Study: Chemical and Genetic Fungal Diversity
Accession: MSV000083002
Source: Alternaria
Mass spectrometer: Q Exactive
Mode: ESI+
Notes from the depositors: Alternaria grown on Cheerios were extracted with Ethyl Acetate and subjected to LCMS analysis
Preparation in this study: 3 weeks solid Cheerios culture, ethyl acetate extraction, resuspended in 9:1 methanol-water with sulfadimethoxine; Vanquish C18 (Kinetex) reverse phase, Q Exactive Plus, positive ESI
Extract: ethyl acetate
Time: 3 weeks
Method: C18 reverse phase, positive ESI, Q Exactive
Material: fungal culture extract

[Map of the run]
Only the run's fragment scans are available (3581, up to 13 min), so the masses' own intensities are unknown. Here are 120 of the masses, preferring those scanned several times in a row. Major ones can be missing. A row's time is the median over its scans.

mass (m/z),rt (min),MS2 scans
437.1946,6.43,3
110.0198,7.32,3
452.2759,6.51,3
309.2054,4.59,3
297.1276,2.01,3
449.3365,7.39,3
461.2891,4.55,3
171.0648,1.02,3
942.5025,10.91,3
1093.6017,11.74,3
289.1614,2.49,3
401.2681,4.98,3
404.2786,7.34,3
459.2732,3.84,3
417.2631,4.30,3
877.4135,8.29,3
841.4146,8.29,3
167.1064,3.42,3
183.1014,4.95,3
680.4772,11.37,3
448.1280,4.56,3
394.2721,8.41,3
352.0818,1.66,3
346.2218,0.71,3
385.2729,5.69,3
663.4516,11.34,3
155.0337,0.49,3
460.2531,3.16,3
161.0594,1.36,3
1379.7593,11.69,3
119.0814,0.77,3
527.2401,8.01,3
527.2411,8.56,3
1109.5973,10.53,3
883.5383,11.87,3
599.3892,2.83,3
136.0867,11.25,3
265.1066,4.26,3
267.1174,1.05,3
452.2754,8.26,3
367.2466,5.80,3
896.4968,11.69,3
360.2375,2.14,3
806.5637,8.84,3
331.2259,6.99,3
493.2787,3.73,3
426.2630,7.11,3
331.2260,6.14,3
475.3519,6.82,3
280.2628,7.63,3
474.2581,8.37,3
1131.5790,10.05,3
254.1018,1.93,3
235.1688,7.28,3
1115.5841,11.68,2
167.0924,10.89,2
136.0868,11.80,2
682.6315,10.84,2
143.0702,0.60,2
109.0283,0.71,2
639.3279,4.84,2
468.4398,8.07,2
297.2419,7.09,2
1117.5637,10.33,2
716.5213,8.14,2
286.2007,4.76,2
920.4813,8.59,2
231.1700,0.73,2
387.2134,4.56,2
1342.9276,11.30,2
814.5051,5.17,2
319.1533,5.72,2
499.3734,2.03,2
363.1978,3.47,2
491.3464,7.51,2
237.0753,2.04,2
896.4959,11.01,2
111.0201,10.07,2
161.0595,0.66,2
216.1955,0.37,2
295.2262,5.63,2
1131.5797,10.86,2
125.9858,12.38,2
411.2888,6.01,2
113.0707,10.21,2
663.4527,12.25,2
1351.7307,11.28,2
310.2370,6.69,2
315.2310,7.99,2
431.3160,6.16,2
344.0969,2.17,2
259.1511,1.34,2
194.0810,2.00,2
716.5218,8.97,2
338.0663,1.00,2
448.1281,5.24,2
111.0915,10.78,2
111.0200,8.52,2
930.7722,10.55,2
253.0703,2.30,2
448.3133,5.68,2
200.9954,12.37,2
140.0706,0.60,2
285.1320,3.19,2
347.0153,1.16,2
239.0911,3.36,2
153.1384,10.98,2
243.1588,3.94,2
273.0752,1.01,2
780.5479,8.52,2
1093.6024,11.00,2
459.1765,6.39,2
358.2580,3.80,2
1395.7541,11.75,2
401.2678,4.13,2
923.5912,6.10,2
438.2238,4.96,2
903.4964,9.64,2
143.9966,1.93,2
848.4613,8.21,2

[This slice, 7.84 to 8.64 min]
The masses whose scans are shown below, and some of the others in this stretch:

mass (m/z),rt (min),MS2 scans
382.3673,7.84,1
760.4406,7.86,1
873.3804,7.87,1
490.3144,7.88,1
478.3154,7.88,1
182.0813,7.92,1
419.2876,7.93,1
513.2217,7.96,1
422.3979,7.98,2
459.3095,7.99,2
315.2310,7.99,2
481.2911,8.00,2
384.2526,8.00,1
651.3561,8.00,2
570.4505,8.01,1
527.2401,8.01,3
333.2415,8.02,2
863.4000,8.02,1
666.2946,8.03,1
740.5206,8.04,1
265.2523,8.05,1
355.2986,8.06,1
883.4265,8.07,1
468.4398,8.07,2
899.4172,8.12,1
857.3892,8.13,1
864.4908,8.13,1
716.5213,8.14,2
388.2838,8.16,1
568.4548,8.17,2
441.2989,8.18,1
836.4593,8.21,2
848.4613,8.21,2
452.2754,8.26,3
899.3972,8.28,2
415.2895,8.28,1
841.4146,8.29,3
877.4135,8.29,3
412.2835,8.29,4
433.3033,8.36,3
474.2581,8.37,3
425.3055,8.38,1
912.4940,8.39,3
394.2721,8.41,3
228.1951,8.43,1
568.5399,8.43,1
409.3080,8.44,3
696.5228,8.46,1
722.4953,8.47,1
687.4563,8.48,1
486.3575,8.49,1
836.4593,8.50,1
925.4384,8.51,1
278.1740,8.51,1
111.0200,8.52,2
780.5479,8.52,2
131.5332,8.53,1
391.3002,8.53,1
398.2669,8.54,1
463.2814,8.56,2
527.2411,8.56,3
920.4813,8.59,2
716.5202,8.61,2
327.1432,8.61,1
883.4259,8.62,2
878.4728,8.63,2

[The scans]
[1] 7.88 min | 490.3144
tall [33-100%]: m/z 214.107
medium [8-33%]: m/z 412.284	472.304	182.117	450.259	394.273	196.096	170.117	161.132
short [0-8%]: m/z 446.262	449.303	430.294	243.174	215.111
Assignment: Precursor ion composition C28H44NO6+; no structure assigned.
Peak formulas, by exact mass:
  161.132 C12H17+
  170.117 C9H16NO2+
  182.117 C10H16NO2+
  196.096 C10H14NO3+
  214.107 C10H16NO4+
  243.174 C17H23O+
  394.273 C26H36NO2+
  412.284 C26H38NO3+ loss of C2H6O3
  430.294 C26H40NO4+ loss of C2H4O2
  472.304 C28H42NO5+ loss of H2O

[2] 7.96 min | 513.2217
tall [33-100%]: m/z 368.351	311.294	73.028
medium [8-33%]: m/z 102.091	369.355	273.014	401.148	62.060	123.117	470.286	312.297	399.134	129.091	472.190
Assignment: Low-mass fragments fit 129.091 C7H13O2+, 123.117 C9H15+, 102.091 C5H12NO+, 73.028 C3H5O2+, 62.060 C2H8NO+. No confident formula. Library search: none.

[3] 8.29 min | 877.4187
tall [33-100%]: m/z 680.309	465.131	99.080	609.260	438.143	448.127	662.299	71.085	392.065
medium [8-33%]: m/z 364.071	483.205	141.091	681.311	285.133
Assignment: Low-mass fragments fit 141.091 C8H13O2+, 99.080 C6H11O+, 71.085 C5H11+. No confident formula. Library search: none.

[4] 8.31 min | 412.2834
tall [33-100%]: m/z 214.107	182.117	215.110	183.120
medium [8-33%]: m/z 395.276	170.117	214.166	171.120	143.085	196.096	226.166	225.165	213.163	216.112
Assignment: The ion is C26H38NO3+. This scan alone may not settle the call. Much of the strong signal is not assigned to this ion.

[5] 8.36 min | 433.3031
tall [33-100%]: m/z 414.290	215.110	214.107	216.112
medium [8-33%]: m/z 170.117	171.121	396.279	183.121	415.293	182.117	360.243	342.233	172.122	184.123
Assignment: Low-mass fragments fit 170.117 C9H16NO2+. No confident formula. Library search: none.

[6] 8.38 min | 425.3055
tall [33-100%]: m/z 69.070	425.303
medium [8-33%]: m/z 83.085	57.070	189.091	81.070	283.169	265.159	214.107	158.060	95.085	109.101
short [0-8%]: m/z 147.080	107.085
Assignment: The ion is C28H41O3+. This scan alone may not settle the call.
Peak formulas, by exact mass:
  57.070 C4H9+
  69.070 C5H9+
  81.070 C6H9+
  83.085 C6H11+
  95.085 C7H11+
  107.085 C8H11+
  109.101 C8H13+
  147.080 C10H11O+
  189.091 C12H13O2+
  265.159 C19H21O+
  283.169 C19H23O2+
  425.303 precursor

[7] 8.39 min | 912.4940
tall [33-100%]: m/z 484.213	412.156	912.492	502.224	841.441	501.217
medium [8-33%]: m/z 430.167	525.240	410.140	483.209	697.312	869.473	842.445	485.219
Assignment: No confident formula. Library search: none.

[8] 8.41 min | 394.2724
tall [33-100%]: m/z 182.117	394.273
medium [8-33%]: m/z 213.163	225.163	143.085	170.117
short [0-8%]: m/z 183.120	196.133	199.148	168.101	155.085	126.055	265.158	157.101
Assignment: Best ion formula, uncertain: C26H36NO2+.
Peak formulas, by exact mass:
  143.085 C11H11+
  168.101 C9H14NO2+
  170.117 C9H16NO2+
  182.117 C10H16NO2+
  196.133 C11H18NO2+
  199.148 C15H19+
  213.163 C16H21+
  225.163 C17H21+
  394.273 precursor

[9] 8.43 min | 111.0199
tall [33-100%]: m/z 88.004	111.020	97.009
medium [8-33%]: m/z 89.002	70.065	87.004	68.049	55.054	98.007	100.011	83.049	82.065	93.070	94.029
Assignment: No confident formula. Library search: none.

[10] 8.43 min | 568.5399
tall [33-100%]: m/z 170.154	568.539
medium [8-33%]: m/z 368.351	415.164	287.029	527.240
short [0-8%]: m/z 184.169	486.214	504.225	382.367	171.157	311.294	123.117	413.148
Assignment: Candidate ion formulas, none certain: C34H70N3O3+, score 0.89. If right, neutral C34H69N3O3, [M+H]+. Under C34H70N3O3+: fragments: 382.367 C24H48NO2+, 368.351 C23H46NO2+, 311.294 C20H39O2+, 184.169 C11H22NO+, 170.154 C10H20NO+, 123.117 C9H15+. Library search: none.

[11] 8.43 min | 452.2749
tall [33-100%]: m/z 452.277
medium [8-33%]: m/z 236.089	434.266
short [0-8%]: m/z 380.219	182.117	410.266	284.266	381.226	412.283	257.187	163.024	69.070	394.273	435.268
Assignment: [M+Na]+ of C26H39NO4; a weak lead is Antibiotic PF 1052, CCC(C)C1C(=O)C(=C(O)C2C3C(C)CC(C)CC3C=CC2C2(C)OC2C)C(=O)N1C or something close to it. This scan alone may not settle the call.
Peak formulas, by exact mass:
  69.070 C5H9+
  182.117 C10H16NO2+
  236.089 C10H15NNaO4+
  257.187 C16H26NaO+
  380.219 C22H31NNaO3+ loss of C4H8O
  381.226 C22H32NNaO3+•
  394.273 C26H36NO2+
  410.266 C24H37NNaO3+ loss of C2H2O
  412.283 C26H38NO3+ loss of HNaO
  434.266 C26H37NNaO3+ loss of H2O
  452.277 precursor

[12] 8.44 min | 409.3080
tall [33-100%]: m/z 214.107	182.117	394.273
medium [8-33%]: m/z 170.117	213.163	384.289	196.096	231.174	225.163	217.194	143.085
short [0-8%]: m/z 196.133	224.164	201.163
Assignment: Best ion formula, uncertain: C28H41O2+. This scan alone may not settle the call. Much of the strong signal is not assigned to this ion.

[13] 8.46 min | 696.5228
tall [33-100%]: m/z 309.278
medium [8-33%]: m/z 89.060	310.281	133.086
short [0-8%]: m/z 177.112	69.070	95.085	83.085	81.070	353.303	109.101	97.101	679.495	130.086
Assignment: [M+NH4]+ of C36H70O11; a weak lead is CCCCCCCCC=CCCCCCCCC(=O)OCCOCCOCCOCCOCCOCCOCCOCCOCCO or something close to it. Likely class: Fatty Acyls.
Peak formulas, by exact mass:
  89.060 C4H9O2+
  133.086 C6H13O3+
  309.278 C20H37O2+

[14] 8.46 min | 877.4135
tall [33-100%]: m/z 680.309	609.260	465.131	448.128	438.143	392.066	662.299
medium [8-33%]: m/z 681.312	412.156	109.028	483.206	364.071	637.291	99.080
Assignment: Low-mass fragments fit 109.028 C6H5O2+, 99.080 C6H11O+. No confident formula. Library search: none.

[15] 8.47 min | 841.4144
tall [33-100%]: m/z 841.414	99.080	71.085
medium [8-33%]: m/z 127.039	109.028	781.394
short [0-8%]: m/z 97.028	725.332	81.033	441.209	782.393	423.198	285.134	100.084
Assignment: Best ion formula, uncertain: C40H66NaO17+.
Peak formulas, by exact mass:
  71.085 C5H11+
  81.033 C5H5O+
  97.028 C5H5O2+
  99.080 C6H11O+
  109.028 C6H5O2+
  127.039 C6H7O3+
  285.134 C14H21O6+
  423.198 C20H32NaO8+
  441.209 C20H34NaO9+
  725.332 C34H54NaO15+
  781.394 C38H62NaO15+ loss of C2H4O2
  841.414 precursor

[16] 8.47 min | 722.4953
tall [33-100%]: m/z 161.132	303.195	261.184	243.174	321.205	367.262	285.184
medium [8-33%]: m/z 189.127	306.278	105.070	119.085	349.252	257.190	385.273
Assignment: Candidate ion formulas, none certain: C37H73NO10P+, score 0.76. Under C37H73NO10P+: assigned product ions: 385.273 C25H37O3+, 367.262 C25H35O2+, 349.252 C25H33O+, 321.205 C19H29O4+, 306.278 C20H36NO+, 303.195 C19H27O3+, 285.184 C19H25O2+, 261.184 C17H25O2+, 257.190 C18H25O+, 243.174 C17H23O+, 189.127 C13H17O+, 161.132 C12H17+, 119.085 C9H11+, 105.070 C8H9+. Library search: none.

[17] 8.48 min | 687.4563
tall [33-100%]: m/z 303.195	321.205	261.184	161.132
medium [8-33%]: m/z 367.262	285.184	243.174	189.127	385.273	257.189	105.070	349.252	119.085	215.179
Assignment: Low-mass fragments fit 161.132 C12H17+, 119.085 C9H11+, 105.070 C8H9+. Candidate ion formulas, none certain: C39H63N2O8+, score 0.34. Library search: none.

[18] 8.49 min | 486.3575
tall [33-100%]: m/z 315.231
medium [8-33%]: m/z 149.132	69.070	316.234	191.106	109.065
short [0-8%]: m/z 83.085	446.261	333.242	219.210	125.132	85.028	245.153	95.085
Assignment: Candidate ion formulas, none certain: C30H48NO4+, score 0.74. Under C30H48NO4+: fragments: 333.242 C21H33O3+, 315.231 C21H31O2+, 245.153 C16H21O2+, 219.210 C16H27+, 191.106 C12H15O2+, 149.132 C11H17+, 125.132 C9H17+, 109.065 C7H9O+, 95.085 C7H11+, 85.028 C4H5O2+, 83.085 C6H11+, 69.070 C5H9+. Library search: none.

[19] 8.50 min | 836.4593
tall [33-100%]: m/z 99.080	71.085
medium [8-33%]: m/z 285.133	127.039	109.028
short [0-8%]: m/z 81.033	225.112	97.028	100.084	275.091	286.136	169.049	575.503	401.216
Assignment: Low-mass fragments fit 127.039 C6H7O3+, 109.028 C6H5O2+, 99.080 C6H11O+, 71.085 C5H11+. No confident formula. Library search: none.

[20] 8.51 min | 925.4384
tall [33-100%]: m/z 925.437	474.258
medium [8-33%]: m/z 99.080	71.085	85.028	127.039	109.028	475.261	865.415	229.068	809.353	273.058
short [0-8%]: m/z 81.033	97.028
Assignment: Likely formula C44H70O19 ([M+Na]+, ion C44H70NaO19+).
Peak formulas, by exact mass:
  71.085 C5H11+
  81.033 C5H5O+
  85.028 C4H5O2+
  97.028 C5H5O2+
  99.080 C6H11O+
  109.028 C6H5O2+
  127.039 C6H7O3+
  229.068 C8H14NaO6+
  273.058 C9H14NaO8+
  474.258 C25H39NaO7+•
  809.353 C38H58NaO17+
  865.415 C42H66NaO17+ loss of C2H4O2
  925.437 precursor

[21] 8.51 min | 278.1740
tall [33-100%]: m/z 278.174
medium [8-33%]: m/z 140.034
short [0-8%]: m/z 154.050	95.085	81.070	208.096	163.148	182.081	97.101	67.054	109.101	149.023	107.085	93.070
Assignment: Likely formula C16H23NO3 ([M+H]+, ion C16H24NO3+).
Peak formulas, by exact mass:
  67.054 C5H7+
  81.070 C6H9+
  93.070 C7H9+
  95.085 C7H11+
  97.101 C7H13+
  107.085 C8H11+
  109.101 C8H13+
  140.034 C6H6NO3+
  149.023 C8H5O3+
  154.050 C7H8NO3+
  163.148 C12H19+
  182.081 C9H12NO3+ loss of C7H12
  208.096 C11H14NO3+ loss of C5H10
  278.174 precursor
Candidates for C16H23NO3 [M+H]+, with the chance of each:
  Cordypyridone B, C=CC1(C)CC(C)CC(C)C1c1c(O)ccn(O)c1=O: 33%
  CC1CC(C)C2c3c(ccn(O)c3=O)OC(C)C2(C)C1: 16%
  C=CCC1CC(C)CC(C)C1c1c(O)ccn(O)c1=O: 12%
  Hypocrellutin A, CC1CC(C)C2c3c(ccn(O)c3=O)OC(C)(C1)C2C: 10%
  none of these: 29%

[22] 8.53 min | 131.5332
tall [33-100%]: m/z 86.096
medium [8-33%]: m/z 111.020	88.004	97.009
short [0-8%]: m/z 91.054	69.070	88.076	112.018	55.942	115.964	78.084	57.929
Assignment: No confident formula. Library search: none.

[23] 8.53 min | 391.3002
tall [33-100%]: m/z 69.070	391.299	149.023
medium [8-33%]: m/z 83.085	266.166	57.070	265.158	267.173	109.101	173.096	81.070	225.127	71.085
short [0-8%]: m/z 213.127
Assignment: Low-mass fragments fit 109.101 C8H13+, 83.085 C6H11+, 81.070 C6H9+, 71.085 C5H11+, 69.070 C5H9+, 57.070 C4H9+. No confident formula. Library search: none.

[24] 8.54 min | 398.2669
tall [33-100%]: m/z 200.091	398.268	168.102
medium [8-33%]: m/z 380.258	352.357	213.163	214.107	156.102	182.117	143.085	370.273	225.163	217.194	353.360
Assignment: Best ion formula, uncertain: C25H36NO3+.
Peak formulas, by exact mass:
  143.085 C11H11+
  156.102 C8H14NO2+
  168.102 C9H14NO2+
  182.117 C10H16NO2+
  213.163 C16H21+
  217.194 C16H25+
  225.163 C17H21+
  370.273 C24H36NO2+ loss of CO
  380.258 C25H34NO2+ loss of H2O
  398.268 precursor
Candidates, with the chance of each:
  CC1CC(C)C2C(C=CC(C3(C)OC3C)C2C(=O)C2=C(O)C(C(C)C)N(C)C2=O)C1 as [M+H-H2O]+: 14%
  CC=C(C)C1C(C)=CC2C=CCC(C)C2C1C(O)=C1C(=O)C(C(C)C)N(C)C1=O as [M+H]+ (in silico): 4%
  none of these: 82%

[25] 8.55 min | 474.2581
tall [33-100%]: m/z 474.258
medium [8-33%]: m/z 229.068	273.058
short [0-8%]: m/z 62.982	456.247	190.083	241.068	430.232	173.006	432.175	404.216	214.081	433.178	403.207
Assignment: Losses from the precursor: H2O to 456.247. No confident formula. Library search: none.

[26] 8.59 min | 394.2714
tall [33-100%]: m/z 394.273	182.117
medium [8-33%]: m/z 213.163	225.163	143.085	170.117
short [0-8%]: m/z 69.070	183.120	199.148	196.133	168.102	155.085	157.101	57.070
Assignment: Best ion formula, uncertain: C26H36NO2+.
Peak formulas, by exact mass:
  69.070 C5H9+
  143.085 C11H11+
  168.102 C9H14NO2+
  170.117 C9H16NO2+
  182.117 C10H16NO2+
  196.133 C11H18NO2+
  199.148 C15H19+
  213.163 C16H21+
  225.163 C17H21+
  394.273 precursor

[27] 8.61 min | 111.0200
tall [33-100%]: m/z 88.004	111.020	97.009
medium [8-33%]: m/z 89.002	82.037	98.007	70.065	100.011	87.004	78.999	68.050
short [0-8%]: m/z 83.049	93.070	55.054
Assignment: No confident formula. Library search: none.

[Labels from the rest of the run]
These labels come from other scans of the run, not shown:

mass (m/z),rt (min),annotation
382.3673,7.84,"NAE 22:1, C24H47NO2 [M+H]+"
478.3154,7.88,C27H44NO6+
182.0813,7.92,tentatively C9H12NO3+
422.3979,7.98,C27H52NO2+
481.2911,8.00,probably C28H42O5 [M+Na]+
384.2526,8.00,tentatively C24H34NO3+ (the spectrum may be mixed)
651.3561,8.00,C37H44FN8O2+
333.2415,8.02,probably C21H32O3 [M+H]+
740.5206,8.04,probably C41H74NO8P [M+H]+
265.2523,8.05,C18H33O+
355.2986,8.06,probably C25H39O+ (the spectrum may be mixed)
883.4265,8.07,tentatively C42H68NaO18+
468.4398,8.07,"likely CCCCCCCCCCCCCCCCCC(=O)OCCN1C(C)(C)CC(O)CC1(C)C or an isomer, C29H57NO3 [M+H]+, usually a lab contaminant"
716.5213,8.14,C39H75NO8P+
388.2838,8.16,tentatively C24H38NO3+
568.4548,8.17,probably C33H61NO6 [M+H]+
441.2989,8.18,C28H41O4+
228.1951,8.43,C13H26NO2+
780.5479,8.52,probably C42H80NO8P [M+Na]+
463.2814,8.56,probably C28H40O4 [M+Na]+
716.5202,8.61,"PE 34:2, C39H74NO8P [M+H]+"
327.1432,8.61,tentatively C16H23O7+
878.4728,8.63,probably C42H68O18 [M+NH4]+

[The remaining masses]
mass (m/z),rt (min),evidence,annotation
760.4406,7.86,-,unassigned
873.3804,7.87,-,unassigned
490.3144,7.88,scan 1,C28H44NO6+
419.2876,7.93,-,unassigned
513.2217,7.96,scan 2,unassigned
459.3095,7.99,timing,probably [M+H]+ of the molecule that gives 481.2911 (C28H42O5)
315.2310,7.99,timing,probably [M+H-H2O]+ of the molecule that gives 333.2415 (C21H32O3)
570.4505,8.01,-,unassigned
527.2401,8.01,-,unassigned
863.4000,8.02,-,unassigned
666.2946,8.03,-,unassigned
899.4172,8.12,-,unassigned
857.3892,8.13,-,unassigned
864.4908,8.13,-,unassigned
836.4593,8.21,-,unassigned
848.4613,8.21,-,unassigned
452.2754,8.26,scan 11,"tentatively Antibiotic PF 1052 or an isomer, C26H39NO4 [M+Na]+"
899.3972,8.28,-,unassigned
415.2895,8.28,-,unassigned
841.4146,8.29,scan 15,tentatively C40H66NaO17+
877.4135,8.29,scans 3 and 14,unassigned
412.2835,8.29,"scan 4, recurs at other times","probably C26H38NO3+ (the spectrum may be mixed) (perhaps background, or a peak's tail)"
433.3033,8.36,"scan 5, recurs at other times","unassigned (perhaps background, or a peak's tail)"
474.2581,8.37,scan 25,unassigned
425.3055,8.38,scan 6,probably C28H41O3+
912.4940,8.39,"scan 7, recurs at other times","unassigned (perhaps background, or a peak's tail)"
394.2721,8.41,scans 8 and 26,tentatively C26H36NO2+
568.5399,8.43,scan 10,unassigned
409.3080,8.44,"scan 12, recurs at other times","tentatively C28H41O2+ (the spectrum may be mixed) (perhaps background, or a peak's tail)"
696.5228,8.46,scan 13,"tentatively CCCCCCCCC=CCCCCCCCC(=O)OCCOCCOCCOCCOCCOCCOCCOCCOCCO or an isomer, C36H70O11 [M+NH4]+, usually a lab contaminant"
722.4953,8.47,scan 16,unassigned
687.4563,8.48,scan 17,unassigned
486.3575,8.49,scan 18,unassigned
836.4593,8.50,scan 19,unassigned
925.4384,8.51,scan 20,probably C44H70O19 [M+Na]+
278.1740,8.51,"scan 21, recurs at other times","probably C16H23NO3 [M+H]+ (perhaps background, or a peak's tail)"
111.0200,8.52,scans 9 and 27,unassigned
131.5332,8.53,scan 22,unassigned
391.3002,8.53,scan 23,unassigned
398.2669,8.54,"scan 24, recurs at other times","tentatively C25H36NO3+ (perhaps background, or a peak's tail)"
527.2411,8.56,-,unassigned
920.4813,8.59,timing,probably [M+NH4]+ of the molecule that gives 925.4384 (C44H70O19)
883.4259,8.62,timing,probably [M+Na]+ of the molecule that gives 878.4728 (C42H68O18)

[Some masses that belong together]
- At 8.00 min, 2 masses probably come from one molecule, C28H42O5: 481.2911 [M+Na]+ and 459.3095 [M+H]+.
- At 8.02 min, 2 masses probably come from one molecule, C21H32O3: 333.2415 [M+H]+ and 315.2310 [M+H-H2O]+.
- At 8.51 min, 2 masses probably come from one molecule, C44H70O19: 925.4384 [M+Na]+ and 920.4813 [M+NH4]+.
- At 8.63 min, 2 masses probably come from one molecule, C42H68O18: 878.4728 [M+NH4]+ and 883.4259 [M+Na]+.